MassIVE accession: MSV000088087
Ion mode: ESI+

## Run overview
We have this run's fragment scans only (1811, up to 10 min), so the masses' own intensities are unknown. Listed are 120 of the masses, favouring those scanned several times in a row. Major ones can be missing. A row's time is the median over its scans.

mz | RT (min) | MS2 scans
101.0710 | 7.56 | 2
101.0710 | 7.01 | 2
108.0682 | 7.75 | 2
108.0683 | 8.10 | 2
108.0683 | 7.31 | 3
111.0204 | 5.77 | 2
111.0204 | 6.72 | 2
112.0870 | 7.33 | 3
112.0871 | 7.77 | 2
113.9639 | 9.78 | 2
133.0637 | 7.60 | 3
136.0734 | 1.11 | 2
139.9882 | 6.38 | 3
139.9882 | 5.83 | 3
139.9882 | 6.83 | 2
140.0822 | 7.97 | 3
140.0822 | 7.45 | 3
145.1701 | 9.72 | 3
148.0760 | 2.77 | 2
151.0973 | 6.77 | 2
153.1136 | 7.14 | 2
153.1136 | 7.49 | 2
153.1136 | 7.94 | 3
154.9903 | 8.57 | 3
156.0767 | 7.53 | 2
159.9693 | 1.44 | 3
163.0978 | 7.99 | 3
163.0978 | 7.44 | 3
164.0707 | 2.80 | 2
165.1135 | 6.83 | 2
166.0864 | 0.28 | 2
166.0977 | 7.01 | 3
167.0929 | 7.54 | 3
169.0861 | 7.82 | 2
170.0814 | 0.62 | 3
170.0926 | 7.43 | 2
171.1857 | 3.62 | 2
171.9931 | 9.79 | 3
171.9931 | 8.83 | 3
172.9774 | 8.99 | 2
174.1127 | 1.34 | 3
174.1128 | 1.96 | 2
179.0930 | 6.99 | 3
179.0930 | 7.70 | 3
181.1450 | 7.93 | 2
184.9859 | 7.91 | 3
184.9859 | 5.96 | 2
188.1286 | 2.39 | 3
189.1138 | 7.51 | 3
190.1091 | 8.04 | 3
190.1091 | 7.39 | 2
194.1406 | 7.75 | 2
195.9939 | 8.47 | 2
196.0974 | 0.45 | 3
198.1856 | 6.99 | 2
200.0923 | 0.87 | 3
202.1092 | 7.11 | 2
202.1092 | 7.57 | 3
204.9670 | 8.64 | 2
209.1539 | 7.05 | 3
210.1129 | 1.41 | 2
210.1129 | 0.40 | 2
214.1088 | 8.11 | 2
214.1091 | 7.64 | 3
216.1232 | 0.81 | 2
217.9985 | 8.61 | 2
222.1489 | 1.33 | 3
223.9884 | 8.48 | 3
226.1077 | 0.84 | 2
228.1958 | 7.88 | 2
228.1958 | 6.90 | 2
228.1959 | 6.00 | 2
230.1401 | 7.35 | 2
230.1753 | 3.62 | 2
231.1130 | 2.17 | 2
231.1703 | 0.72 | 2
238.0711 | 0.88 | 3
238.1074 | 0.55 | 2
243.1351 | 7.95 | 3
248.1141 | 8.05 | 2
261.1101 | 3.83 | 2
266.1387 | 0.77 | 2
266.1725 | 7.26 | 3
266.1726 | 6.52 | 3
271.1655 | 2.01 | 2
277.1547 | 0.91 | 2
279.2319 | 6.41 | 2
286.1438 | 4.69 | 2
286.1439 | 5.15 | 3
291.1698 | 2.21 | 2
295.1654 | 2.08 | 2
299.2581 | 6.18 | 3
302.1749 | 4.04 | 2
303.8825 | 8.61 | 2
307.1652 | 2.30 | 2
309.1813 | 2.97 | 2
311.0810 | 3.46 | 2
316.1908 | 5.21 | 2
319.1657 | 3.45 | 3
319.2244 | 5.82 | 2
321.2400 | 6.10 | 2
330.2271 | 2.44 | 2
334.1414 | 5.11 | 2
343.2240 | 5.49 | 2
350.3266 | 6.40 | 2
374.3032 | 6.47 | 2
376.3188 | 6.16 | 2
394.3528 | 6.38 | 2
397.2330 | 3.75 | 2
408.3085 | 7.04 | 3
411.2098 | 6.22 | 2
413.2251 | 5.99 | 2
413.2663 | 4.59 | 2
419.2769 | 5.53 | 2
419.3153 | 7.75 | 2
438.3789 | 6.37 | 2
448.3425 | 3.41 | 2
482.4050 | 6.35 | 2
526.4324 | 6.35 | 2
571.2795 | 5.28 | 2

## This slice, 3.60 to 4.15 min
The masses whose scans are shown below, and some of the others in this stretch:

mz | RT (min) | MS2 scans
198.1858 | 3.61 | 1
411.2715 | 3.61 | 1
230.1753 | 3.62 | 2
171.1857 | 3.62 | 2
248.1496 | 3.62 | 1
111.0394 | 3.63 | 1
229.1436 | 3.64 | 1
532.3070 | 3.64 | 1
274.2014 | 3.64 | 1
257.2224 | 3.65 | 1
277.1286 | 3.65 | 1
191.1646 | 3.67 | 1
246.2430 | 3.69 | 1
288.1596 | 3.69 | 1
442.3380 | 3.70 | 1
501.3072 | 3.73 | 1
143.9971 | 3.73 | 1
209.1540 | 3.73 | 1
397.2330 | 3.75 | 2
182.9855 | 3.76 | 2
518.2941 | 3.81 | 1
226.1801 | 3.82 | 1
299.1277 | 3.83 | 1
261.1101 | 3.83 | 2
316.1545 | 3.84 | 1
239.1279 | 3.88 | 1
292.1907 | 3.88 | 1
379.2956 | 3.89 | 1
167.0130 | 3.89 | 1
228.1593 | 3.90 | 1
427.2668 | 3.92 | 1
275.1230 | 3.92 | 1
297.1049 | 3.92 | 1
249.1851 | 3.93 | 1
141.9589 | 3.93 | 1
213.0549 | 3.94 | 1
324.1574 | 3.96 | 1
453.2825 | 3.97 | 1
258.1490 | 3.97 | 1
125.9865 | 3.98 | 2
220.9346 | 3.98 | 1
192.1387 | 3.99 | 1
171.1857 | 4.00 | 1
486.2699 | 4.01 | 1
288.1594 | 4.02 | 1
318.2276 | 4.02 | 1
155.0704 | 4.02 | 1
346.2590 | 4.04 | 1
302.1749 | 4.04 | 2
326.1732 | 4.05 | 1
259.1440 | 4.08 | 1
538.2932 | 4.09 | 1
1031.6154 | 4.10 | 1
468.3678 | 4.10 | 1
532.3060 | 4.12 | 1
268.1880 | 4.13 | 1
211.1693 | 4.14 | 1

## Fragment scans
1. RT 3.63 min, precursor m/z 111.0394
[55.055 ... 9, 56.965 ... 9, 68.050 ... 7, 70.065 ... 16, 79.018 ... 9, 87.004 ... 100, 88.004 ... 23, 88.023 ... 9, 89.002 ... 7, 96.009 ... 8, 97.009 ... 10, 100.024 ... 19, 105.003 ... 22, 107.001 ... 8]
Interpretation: No confident formula. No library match.

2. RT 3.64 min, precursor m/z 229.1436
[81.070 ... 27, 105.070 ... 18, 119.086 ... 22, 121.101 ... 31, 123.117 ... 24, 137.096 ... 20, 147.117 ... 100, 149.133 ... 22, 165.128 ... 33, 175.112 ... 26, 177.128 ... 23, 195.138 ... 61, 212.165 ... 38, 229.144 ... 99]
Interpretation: Tentatively the lipid FA 12:2;O2 (C12H20O4, [M+H]+). (p = 0.64).
Peak formulas, by exact mass:
81.070 C6H9+
105.070 C8H9+
119.086 C9H11+
121.101 C9H13+
123.117 C9H15+
137.096 C9H13O+
147.117 C11H15+
149.133 C11H17+
165.128 C11H17O+
175.112 C12H15O+
229.144 C12H21O4+ (precursor)

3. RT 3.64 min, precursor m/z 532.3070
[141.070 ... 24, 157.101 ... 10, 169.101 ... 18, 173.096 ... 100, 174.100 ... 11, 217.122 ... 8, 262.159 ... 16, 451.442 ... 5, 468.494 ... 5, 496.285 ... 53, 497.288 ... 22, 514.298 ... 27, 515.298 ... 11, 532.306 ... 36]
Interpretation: Precursor loses H2O to 514.298, 2 H2O to 496.285. Small ions: 169.101 C13H13+, 157.101 C12H13+, 141.070 C11H9+. No confident formula. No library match.

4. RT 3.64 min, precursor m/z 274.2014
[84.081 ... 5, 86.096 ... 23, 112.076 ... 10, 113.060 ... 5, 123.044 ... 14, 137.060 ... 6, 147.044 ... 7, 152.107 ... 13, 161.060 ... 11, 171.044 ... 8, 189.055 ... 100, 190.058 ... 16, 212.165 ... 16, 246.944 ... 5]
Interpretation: Best ion formula, uncertain: C14H28NO4+. This scan alone may not settle the call.

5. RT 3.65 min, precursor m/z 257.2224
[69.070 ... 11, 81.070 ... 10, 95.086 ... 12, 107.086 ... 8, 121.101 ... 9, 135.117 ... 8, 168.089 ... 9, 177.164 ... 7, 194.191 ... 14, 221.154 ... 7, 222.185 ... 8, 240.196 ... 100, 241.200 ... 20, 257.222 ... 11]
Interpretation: Composition C14H29N2O2+; not identified further. (p = 0.97).
Candidates, with the chance of each:
0.23 tetradecanediamide, NC(=O)CCCCCCCCCCCCC(N)=O as [M+H]+
0.05 13-cyanotridecanoic acid, N#CCCCCCCCCCCCCC(=O)O as [M+NH4]+
0.72 other
Peak formulas, by exact mass:
69.070 C5H9+
81.070 C6H9+
95.086 C7H11+
107.086 C8H11+
121.101 C9H13+
135.117 C10H15+
177.164 C13H21+
194.191 C13H24N+
222.185 C14H24NO+
240.196 C14H26NO2+
257.222 C14H29N2O2+ (precursor)

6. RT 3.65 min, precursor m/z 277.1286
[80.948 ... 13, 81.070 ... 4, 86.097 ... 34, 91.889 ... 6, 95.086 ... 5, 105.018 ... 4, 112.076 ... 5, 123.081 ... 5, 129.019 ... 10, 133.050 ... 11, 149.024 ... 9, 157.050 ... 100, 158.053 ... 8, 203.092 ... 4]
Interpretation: Small ions: 157.050 C7H9O4+, 133.050 C5H9O4+, 129.019 C5H5O4+, 123.081 C8H11O+, 95.086 C7H11+, 86.097 C5H12N+. Commonly read as 86.097 (leucine or isoleucine immonium), though other structures fit. No confident formula. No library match.

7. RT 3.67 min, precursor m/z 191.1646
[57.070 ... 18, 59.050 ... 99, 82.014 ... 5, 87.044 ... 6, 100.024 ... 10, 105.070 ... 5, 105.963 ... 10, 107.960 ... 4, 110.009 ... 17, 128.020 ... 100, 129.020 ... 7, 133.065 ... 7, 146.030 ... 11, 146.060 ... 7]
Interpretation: Ion C10H23O3+, likely [M+H]+ of C10H22O3; structure open. Some main peaks are unassigned, so the spectrum may be mixed.

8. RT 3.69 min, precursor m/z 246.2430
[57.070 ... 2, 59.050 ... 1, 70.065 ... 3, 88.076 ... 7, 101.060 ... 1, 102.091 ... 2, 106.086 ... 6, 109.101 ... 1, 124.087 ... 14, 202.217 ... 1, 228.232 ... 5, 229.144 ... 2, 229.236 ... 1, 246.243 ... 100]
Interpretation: Composition C14H32NO2+; not identified further. (p = 1.00).
Peak formulas, by exact mass:
57.070 C4H9+
59.050 C3H7O+
101.060 C5H9O2+
109.101 C8H13+
202.217 C12H28NO+
228.232 C14H30NO+
246.243 C14H32NO2+ (precursor)

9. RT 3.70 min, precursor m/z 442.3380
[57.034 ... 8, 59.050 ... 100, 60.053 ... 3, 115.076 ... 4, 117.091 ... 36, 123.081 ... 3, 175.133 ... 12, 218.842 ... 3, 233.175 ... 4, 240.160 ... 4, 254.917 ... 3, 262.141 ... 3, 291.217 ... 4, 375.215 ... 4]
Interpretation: Likely PPG (7), CC(O)COC(C)COC(C)COC(C)COC(C)COC(C)COC(C)CO (C21H44O8, [M+NH4]+). (p = 0.84).
Candidates for C21H44O8 [M+NH4]+, with the chance of each:
0.84 PPG (7), CC(O)COC(C)COC(C)COC(C)COC(C)COC(C)COC(C)CO
0.03 CC(O)COCC(C)OCC(C)OCC(C)OCC(C)OCC(C)OCC(C)O
0.13 other
Peak formulas, by exact mass:
57.034 C3H5O+
59.050 C3H7O+
117.091 C6H13O2+
175.133 C9H19O3+

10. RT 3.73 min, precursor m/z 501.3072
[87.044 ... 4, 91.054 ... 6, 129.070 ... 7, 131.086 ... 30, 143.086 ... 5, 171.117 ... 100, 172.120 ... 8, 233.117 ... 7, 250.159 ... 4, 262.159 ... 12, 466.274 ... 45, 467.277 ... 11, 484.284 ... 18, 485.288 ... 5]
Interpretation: Small ions: 171.117 C13H15+, 131.086 C10H11+, 129.070 C10H9+, 91.054 C7H7+. No confident formula. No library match.

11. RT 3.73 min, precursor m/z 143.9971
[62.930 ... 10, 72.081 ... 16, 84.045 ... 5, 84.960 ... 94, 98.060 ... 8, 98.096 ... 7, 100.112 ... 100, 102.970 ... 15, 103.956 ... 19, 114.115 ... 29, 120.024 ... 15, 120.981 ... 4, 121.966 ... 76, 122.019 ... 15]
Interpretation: No confident formula. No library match.

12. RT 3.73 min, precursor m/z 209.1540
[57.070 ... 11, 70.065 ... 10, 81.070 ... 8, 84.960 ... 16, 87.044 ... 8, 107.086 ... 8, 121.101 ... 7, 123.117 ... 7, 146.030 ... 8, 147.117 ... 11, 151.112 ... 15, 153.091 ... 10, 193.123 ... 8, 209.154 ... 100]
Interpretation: Precursor loses C4H8 to 153.091. Small ions: 153.091 C9H13O2+, 151.112 C10H15O+, 147.117 C11H15+, 123.117 C9H15+, 121.101 C9H13+, 107.086 C8H11+, 87.044 C4H7O2+, 81.070 C6H9+, 57.070 C4H9+. No confident formula. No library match.

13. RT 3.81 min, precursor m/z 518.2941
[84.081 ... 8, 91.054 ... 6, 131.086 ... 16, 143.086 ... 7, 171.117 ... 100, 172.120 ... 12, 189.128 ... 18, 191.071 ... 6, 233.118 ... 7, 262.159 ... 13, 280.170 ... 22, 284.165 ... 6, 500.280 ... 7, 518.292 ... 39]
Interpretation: Formula candidates: C29H44NO5S+, score 0.75. Under C29H44NO5S+: assigned ions: 284.165 C18H22NO2+, 280.170 C19H22NO+, 262.159 C19H20N+, 233.118 C14H17O3+, 191.071 C11H11O3+, 189.128 C13H17O+, 171.117 C13H15+, 143.086 C11H11+, 131.086 C10H11+, 91.054 C7H7+, 84.081 C5H10N+. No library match.

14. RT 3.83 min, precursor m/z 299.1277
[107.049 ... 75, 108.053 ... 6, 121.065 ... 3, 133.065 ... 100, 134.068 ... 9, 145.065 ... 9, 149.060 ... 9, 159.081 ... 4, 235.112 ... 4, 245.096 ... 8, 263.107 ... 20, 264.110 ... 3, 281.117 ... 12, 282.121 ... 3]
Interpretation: [M+H]+, C18H18O4, O=C1OCC(Cc2cccc(O)c2)C1Cc1cccc(O)c1, Enterolactone [level 2].
Peak formulas, by exact mass:
107.049 C7H7O+ from *Cc1cccc(O)c1
121.065 C8H9O+
133.065 C9H9O+
145.065 C10H9O+
149.060 C9H9O2+
159.081 C11H11O+
235.112 C17H15O+
245.096 C18H13O+
263.107 C18H15O2+
281.117 C18H17O3+

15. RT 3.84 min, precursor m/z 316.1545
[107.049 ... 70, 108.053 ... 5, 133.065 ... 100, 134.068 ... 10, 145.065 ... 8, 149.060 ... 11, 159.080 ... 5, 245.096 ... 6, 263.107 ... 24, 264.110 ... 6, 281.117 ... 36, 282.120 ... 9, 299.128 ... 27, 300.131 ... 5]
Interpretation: Comes out with scan 14, and the two masses fit one molecule, C18H18O4, as [M+H]+ there and [M+NH4]+ here. [M+NH4]+ of Enterolactone (C18H18O4); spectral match. O=C1OCC(Cc2cccc(O)c2)C1Cc1cccc(O)c1.
Peak formulas, by exact mass:
107.049 C7H7O+ from *Cc1cccc(O)c1
133.065 C9H9O+
145.065 C10H9O+
149.060 C9H9O2+
159.080 C11H11O+
245.096 C18H13O+
263.107 C18H15O2+
281.117 C18H17O3+
299.128 C18H19O4+

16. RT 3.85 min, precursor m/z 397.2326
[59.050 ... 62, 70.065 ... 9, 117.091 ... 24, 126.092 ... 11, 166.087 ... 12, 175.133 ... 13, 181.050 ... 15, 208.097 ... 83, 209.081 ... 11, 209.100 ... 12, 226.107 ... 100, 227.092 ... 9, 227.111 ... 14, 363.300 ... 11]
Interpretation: Small ions: 166.087 C9H12NO2+, 126.092 C7H12NO+, 117.091 C6H13O2+, 70.065 C4H8N+, 59.050 C3H7O+. Formula candidates: C20H33N2O6+, score 0.17. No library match.

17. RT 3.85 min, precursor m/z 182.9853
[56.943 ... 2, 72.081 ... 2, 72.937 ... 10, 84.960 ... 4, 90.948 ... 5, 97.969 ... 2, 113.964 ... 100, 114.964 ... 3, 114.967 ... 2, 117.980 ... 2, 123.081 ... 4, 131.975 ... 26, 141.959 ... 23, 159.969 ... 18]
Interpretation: Likely inorganic or metal-containing ion. (p = 0.80)

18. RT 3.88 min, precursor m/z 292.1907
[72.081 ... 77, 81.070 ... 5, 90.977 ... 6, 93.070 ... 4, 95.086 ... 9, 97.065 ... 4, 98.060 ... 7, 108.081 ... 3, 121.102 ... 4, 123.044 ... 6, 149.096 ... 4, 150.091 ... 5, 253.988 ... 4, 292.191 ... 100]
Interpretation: Ion C17H26NO3+, likely [M+H]+ of C17H25NO3; structure open. (p = 0.70).
Candidates for C17H25NO3 [M+H]+, with the chance of each:
0.09 3-methyl-2-(6-phenylhexanoylamino)butanoic acid, CC(C)C(NC(=O)CCCCCc1ccccc1)C(=O)O
0.06 7-(3,4-dihydroxyphenyl)-1-pyrrolidin-1-ylheptan-1-one, O=C(CCCCCCc1ccc(O)c(O)c1)N1CCCC1
0.85 other
Peak formulas, by exact mass:
72.081 C4H10N+
81.070 C6H9+
93.070 C7H9+
95.086 C7H11+
97.065 C6H9O+
98.060 C5H8NO+
108.081 C7H10N+
121.102 C9H13+
123.044 C7H7O2+
149.096 C10H13O+
150.091 C9H12NO+
292.191 C17H26NO3+ (precursor)

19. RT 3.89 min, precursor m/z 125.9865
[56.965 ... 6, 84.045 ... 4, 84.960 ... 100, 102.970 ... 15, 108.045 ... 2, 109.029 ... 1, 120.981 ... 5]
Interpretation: Likely calcium adduct ion: CaC3H4NO2+. (p = 0.65)

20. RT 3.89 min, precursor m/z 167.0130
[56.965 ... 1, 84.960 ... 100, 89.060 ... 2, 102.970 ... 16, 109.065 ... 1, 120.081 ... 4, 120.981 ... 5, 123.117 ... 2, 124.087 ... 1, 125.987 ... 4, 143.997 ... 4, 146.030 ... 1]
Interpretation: Likely inorganic or metal-containing ion. (p = 0.80)

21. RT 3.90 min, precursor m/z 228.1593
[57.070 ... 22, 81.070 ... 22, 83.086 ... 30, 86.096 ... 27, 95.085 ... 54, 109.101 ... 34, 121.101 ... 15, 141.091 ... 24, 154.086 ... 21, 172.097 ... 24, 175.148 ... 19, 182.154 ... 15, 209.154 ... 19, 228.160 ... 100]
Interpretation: Composition C12H22NO3+; not identified further. (p = 1.00).
Peak formulas, by exact mass:
57.070 C4H9+
81.070 C6H9+
83.086 C6H11+
86.096 C5H12N+
95.085 C7H11+
109.101 C8H13+
121.101 C9H13+
141.091 C8H13O2+
154.086 C8H12NO2+
172.097 C8H14NO3+
182.154 C11H20NO+
228.160 C12H22NO3+ (precursor)

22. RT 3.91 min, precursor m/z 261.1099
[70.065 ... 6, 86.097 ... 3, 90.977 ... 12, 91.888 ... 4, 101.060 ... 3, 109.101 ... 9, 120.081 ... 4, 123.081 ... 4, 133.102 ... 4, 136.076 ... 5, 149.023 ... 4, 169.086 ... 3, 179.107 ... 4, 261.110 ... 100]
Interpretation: Small ions: 169.086 C9H13O3+, 136.076 C8H10NO+, 133.102 C10H13+, 123.081 C8H11O+, 120.081 C8H10N+, 109.101 C8H13+, 101.060 C5H9O2+, 86.097 C5H12N+, 70.065 C4H8N+. Commonly read as 136.076 (tyrosine immonium), 120.081 (phenylalanine immonium), 86.097 (leucine or isoleucine immonium), though other structures fit. No confident formula. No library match.

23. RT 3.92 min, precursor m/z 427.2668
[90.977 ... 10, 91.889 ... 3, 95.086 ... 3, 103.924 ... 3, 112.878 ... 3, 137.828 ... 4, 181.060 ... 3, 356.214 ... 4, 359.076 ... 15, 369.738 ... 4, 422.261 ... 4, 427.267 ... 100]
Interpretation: Best ion formula, uncertain: C21H40NaO7+. This ion alone may not settle the call.

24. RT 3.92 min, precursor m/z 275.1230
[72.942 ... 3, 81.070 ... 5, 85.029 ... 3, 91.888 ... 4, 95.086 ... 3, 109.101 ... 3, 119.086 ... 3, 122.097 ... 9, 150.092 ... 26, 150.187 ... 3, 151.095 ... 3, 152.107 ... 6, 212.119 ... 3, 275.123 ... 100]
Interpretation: Small ions: 150.092 C9H12NO+, 122.097 C8H12N+, 119.086 C9H11+, 109.101 C8H13+, 95.086 C7H11+, 85.029 C4H5O2+, 81.070 C6H9+. Formula candidates: C11H19N2O6+, score 0.17. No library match.

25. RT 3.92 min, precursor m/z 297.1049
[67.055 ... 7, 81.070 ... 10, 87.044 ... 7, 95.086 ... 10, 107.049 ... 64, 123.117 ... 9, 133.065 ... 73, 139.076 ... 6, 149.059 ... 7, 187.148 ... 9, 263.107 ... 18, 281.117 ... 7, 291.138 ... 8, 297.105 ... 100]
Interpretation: Small ions: 139.076 C8H11O2+, 107.049 C7H7O+, 95.086 C7H11+, 87.044 C4H7O2+, 81.070 C6H9+, 67.055 C5H7+. No confident formula. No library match.

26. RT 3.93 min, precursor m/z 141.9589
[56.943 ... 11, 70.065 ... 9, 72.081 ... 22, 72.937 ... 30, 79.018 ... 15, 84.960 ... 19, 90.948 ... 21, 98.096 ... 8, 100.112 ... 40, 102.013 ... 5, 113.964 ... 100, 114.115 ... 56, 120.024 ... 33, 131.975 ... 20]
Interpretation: Likely iron adduct ion: FeC3H4NO2+. This scan alone may not settle the call. (p = 0.95)

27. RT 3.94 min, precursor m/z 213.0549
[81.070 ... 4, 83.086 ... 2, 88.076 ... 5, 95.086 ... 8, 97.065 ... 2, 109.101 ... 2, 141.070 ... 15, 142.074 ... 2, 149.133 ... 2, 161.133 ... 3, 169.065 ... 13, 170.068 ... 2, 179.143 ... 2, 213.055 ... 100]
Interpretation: Likely urolithin B, O=c1oc2cc(O)ccc2c2ccccc12 or a close isomer (C13H8O3, [M+H]+).

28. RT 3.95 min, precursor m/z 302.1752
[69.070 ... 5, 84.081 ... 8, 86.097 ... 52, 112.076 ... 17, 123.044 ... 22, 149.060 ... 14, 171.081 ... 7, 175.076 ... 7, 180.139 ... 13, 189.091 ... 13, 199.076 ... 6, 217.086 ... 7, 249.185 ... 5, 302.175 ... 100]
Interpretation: Ion C18H24NO3+, likely [M+H]+ of C18H23NO3; structure open. (p = 0.91).
Candidates for C18H23NO3 [M+H]+, with the chance of each:
0.22 O=C(C=CC=CCCc1ccc(O)c(O)c1)N1CCCCC1 (in silico)
0.78 other
Peak formulas, by exact mass:
69.070 C5H9+
84.081 C5H10N+
86.097 C5H12N+
112.076 C6H10NO+
123.044 C7H7O2+
149.060 C9H9O2+
171.081 C12H11O+
175.076 C11H11O2+
180.139 C11H18NO+
189.091 C12H13O2+
199.076 C13H11O2+
217.086 C13H13O3+
302.175 C18H24NO3+ (precursor)

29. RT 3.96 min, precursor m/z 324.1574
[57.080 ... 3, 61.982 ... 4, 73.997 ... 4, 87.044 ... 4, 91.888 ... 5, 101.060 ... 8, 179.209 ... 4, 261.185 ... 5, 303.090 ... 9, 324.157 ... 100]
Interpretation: Best ion formula, uncertain: C18H23NNaO3+. This ion alone may not settle the call.

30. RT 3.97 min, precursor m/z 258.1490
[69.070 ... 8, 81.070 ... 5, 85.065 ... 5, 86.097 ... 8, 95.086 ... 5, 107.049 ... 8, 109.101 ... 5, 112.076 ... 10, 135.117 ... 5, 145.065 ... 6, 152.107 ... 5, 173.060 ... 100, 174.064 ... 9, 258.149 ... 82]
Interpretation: Composition C16H20NO2+; not identified further. (p = 1.00).
Peak formulas, by exact mass:
69.070 C5H9+
81.070 C6H9+
85.065 C5H9O+
86.097 C5H12N+
95.086 C7H11+
107.049 C7H7O+
109.101 C8H13+
112.076 C6H10NO+
135.117 C10H15+
145.065 C10H9O+
152.107 C9H14NO+
173.060 C11H9O2+
258.149 C16H20NO2+ (precursor)

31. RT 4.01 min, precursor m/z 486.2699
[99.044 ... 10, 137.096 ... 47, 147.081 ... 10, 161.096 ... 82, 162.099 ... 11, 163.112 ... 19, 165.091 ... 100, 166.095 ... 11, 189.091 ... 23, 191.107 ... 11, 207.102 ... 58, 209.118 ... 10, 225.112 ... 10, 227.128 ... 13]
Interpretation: Ion C24H40NO9+, likely [M+NH4]+ of C24H36O9; structure open. (p = 0.93).
Peak formulas, by exact mass:
99.044 C5H7O2+
137.096 C9H13O+
147.081 C10H11O+
161.096 C11H13O+
163.112 C11H15O+
165.091 C10H13O2+
189.091 C12H13O2+
191.107 C12H15O2+
207.102 C12H15O3+
209.118 C12H17O3+
225.112 C12H17O4+
227.128 C12H19O4+

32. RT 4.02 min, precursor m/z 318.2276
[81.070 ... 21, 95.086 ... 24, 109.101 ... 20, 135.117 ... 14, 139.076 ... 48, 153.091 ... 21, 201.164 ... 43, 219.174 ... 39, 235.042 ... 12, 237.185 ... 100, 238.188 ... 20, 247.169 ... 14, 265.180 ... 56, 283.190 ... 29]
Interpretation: Composition C16H32NO5+; not identified further. (p = 1.00).
Peak formulas, by exact mass:
81.070 C6H9+
95.086 C7H11+
109.101 C8H13+
135.117 C10H15+
139.076 C8H11O2+
153.091 C9H13O2+
201.164 C15H21+
219.174 C15H23O+
237.185 C15H25O2+
247.169 C16H23O2+
265.180 C16H25O3+
283.190 C16H27O4+

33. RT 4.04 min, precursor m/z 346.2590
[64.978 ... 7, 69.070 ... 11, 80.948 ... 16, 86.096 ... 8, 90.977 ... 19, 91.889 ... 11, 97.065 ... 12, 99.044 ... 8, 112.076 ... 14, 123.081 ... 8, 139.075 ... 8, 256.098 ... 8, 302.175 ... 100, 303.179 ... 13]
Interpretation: Composition C18H36NO5+; not identified further. This scan alone may not settle the call. Some main peaks are unassigned, so the spectrum may be mixed.

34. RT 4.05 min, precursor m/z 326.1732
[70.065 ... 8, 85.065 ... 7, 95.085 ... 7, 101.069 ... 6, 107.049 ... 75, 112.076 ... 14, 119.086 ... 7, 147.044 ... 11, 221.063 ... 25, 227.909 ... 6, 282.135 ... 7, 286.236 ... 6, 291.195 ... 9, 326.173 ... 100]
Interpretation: Ion C18H25NNaO3+, likely [M+Na]+ of C18H25NO3; structure open. This ion alone may not settle the call. (p = 0.79).
Peak formulas, by exact mass:
70.065 C4H8N+
85.065 C5H9O+
95.085 C7H11+
107.049 C7H7O+
112.076 C6H10NO+
119.086 C9H11+
147.044 C9H7O2+
326.173 C18H25NNaO3+ (precursor)

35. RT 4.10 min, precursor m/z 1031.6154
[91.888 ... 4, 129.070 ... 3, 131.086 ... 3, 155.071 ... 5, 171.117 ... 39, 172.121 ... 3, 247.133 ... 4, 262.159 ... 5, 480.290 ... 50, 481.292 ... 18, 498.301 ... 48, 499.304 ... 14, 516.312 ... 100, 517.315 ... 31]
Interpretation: The ion at 516.312 would be the monomer if this is a proton-bound dimer. Small ions: 171.117 C13H15+, 155.071 C8H11O3+. No confident formula. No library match.

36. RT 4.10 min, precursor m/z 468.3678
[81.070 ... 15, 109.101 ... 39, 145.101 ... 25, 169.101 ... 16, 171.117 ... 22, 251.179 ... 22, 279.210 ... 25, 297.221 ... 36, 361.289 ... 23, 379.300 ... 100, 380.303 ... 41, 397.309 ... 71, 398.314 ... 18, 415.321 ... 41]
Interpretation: Ion C27H50NO5+, likely [M+NH4]+ of C27H46O5; structure open. (p = 0.95). Likely class: Steroids and steroid derivatives.
Peak formulas, by exact mass:
81.070 C6H9+
109.101 C8H13+
145.101 C11H13+
169.101 C13H13+
171.117 C13H15+
251.179 C19H23+
379.300 C27H39O+
397.309 C27H41O2+
415.321 C27H43O3+

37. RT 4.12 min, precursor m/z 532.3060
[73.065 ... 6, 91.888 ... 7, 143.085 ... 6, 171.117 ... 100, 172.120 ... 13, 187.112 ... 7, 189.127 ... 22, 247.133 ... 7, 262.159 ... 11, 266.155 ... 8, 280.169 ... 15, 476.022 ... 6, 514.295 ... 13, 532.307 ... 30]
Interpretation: Ion C33H42NO5+, likely [M+H]+ of C33H41NO5; structure open. (p = 0.79).
Candidates for C33H41NO5 [M+H]+, with the chance of each:
0.14 COC(=O)C(C)(C)c1ccc(C(O)CCC[N+]2([O-])CCC(C(O)(c3ccccc3)c3ccccc3)CC2)cc1 (in silico)
0.86 other
Peak formulas, by exact mass:
73.065 C4H9O+
143.085 C11H11+
171.117 C13H15+
187.112 C13H15O+
189.127 C13H17O+
247.133 C15H19O3+
262.159 C19H20N+
266.155 C18H20NO+
280.169 C19H22NO+
514.295 C33H40NO4+
532.307 C33H42NO5+ (precursor)

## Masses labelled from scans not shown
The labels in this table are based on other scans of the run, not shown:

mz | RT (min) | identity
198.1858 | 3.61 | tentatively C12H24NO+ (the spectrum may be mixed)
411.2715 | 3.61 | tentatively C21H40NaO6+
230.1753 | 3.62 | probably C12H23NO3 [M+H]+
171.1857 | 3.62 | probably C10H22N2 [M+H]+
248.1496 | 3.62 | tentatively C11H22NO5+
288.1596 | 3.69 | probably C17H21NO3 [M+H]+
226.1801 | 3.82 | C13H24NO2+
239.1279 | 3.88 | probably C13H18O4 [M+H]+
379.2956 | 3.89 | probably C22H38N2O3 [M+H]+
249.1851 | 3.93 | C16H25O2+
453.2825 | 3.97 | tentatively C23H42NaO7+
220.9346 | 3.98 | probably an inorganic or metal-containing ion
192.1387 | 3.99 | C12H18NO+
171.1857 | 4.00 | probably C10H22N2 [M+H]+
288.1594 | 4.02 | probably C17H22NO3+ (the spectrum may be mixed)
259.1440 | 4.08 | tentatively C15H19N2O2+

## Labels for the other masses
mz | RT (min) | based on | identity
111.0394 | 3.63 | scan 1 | unknown
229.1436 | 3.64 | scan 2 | tentatively FA 12:2;O2, C12H20O4 [M+H]+
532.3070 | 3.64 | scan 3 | unknown
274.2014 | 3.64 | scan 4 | tentatively C14H28NO4+
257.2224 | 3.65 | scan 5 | C14H29N2O2+
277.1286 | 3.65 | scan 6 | unknown
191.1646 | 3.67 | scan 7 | probably C10H22O3 [M+H]+ (the spectrum may be mixed)
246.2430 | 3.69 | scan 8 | C14H32NO2+
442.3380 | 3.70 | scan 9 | likely PPG (7), C21H44O8 [M+NH4]+, usually a lab contaminant
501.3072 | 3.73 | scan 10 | unknown
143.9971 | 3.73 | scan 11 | unknown
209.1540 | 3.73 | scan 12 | unknown
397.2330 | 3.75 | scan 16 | unknown
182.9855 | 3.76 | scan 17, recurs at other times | probably an inorganic or metal-containing ion (perhaps background, or a peak's tail)
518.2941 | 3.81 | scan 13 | unknown
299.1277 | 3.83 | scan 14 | putatively Enterolactone, C18H18O4 [M+H]+
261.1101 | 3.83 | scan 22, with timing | probably [M+Na]+ of the molecule that gives 239.1279 (C13H18O4)
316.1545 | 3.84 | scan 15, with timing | probably [M+NH4]+ of the molecule that gives 299.1277 (putatively Enterolactone)
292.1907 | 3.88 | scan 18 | probably C17H25NO3 [M+H]+
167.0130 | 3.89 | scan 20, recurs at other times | probably an inorganic or metal-containing ion (perhaps background, or a peak's tail)
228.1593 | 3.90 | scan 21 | C12H22NO3+
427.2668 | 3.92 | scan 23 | tentatively C21H40NaO7+
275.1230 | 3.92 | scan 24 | unknown
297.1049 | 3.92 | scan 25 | unknown
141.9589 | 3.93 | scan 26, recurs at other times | probably an iron adduct ion (perhaps background, or a peak's tail)
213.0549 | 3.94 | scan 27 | likely urolithin B or an isomer, C13H8O3 [M+H]+
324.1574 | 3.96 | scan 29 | tentatively C18H23NNaO3+
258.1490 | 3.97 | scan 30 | C16H20NO2+
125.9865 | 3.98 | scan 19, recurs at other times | probably a calcium adduct ion (perhaps background, or a peak's tail)
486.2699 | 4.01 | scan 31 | probably C24H36O9 [M+NH4]+
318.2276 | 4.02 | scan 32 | C16H32NO5+
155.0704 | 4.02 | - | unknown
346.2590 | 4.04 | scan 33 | probably C18H36NO5+ (the spectrum may be mixed)
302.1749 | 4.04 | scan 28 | probably C18H23NO3 [M+H]+
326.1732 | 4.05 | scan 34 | probably C18H25NO3 [M+Na]+
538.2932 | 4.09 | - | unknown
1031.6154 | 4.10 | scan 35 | unknown
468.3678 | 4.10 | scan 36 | probably C27H46O5 [M+NH4]+
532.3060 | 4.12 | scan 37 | probably C33H41NO5 [M+H]+
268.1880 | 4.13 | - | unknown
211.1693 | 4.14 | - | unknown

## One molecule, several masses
- At 3.83 min, 2 masses probably come from one molecule, putatively Enterolactone (C18H18O4): 299.1277 [M+H]+ and 316.1545 [M+NH4]+.
- At 3.88 min, 2 masses probably come from one molecule, C13H18O4: 239.1279 [M+H]+ and 261.1101 [M+Na]+.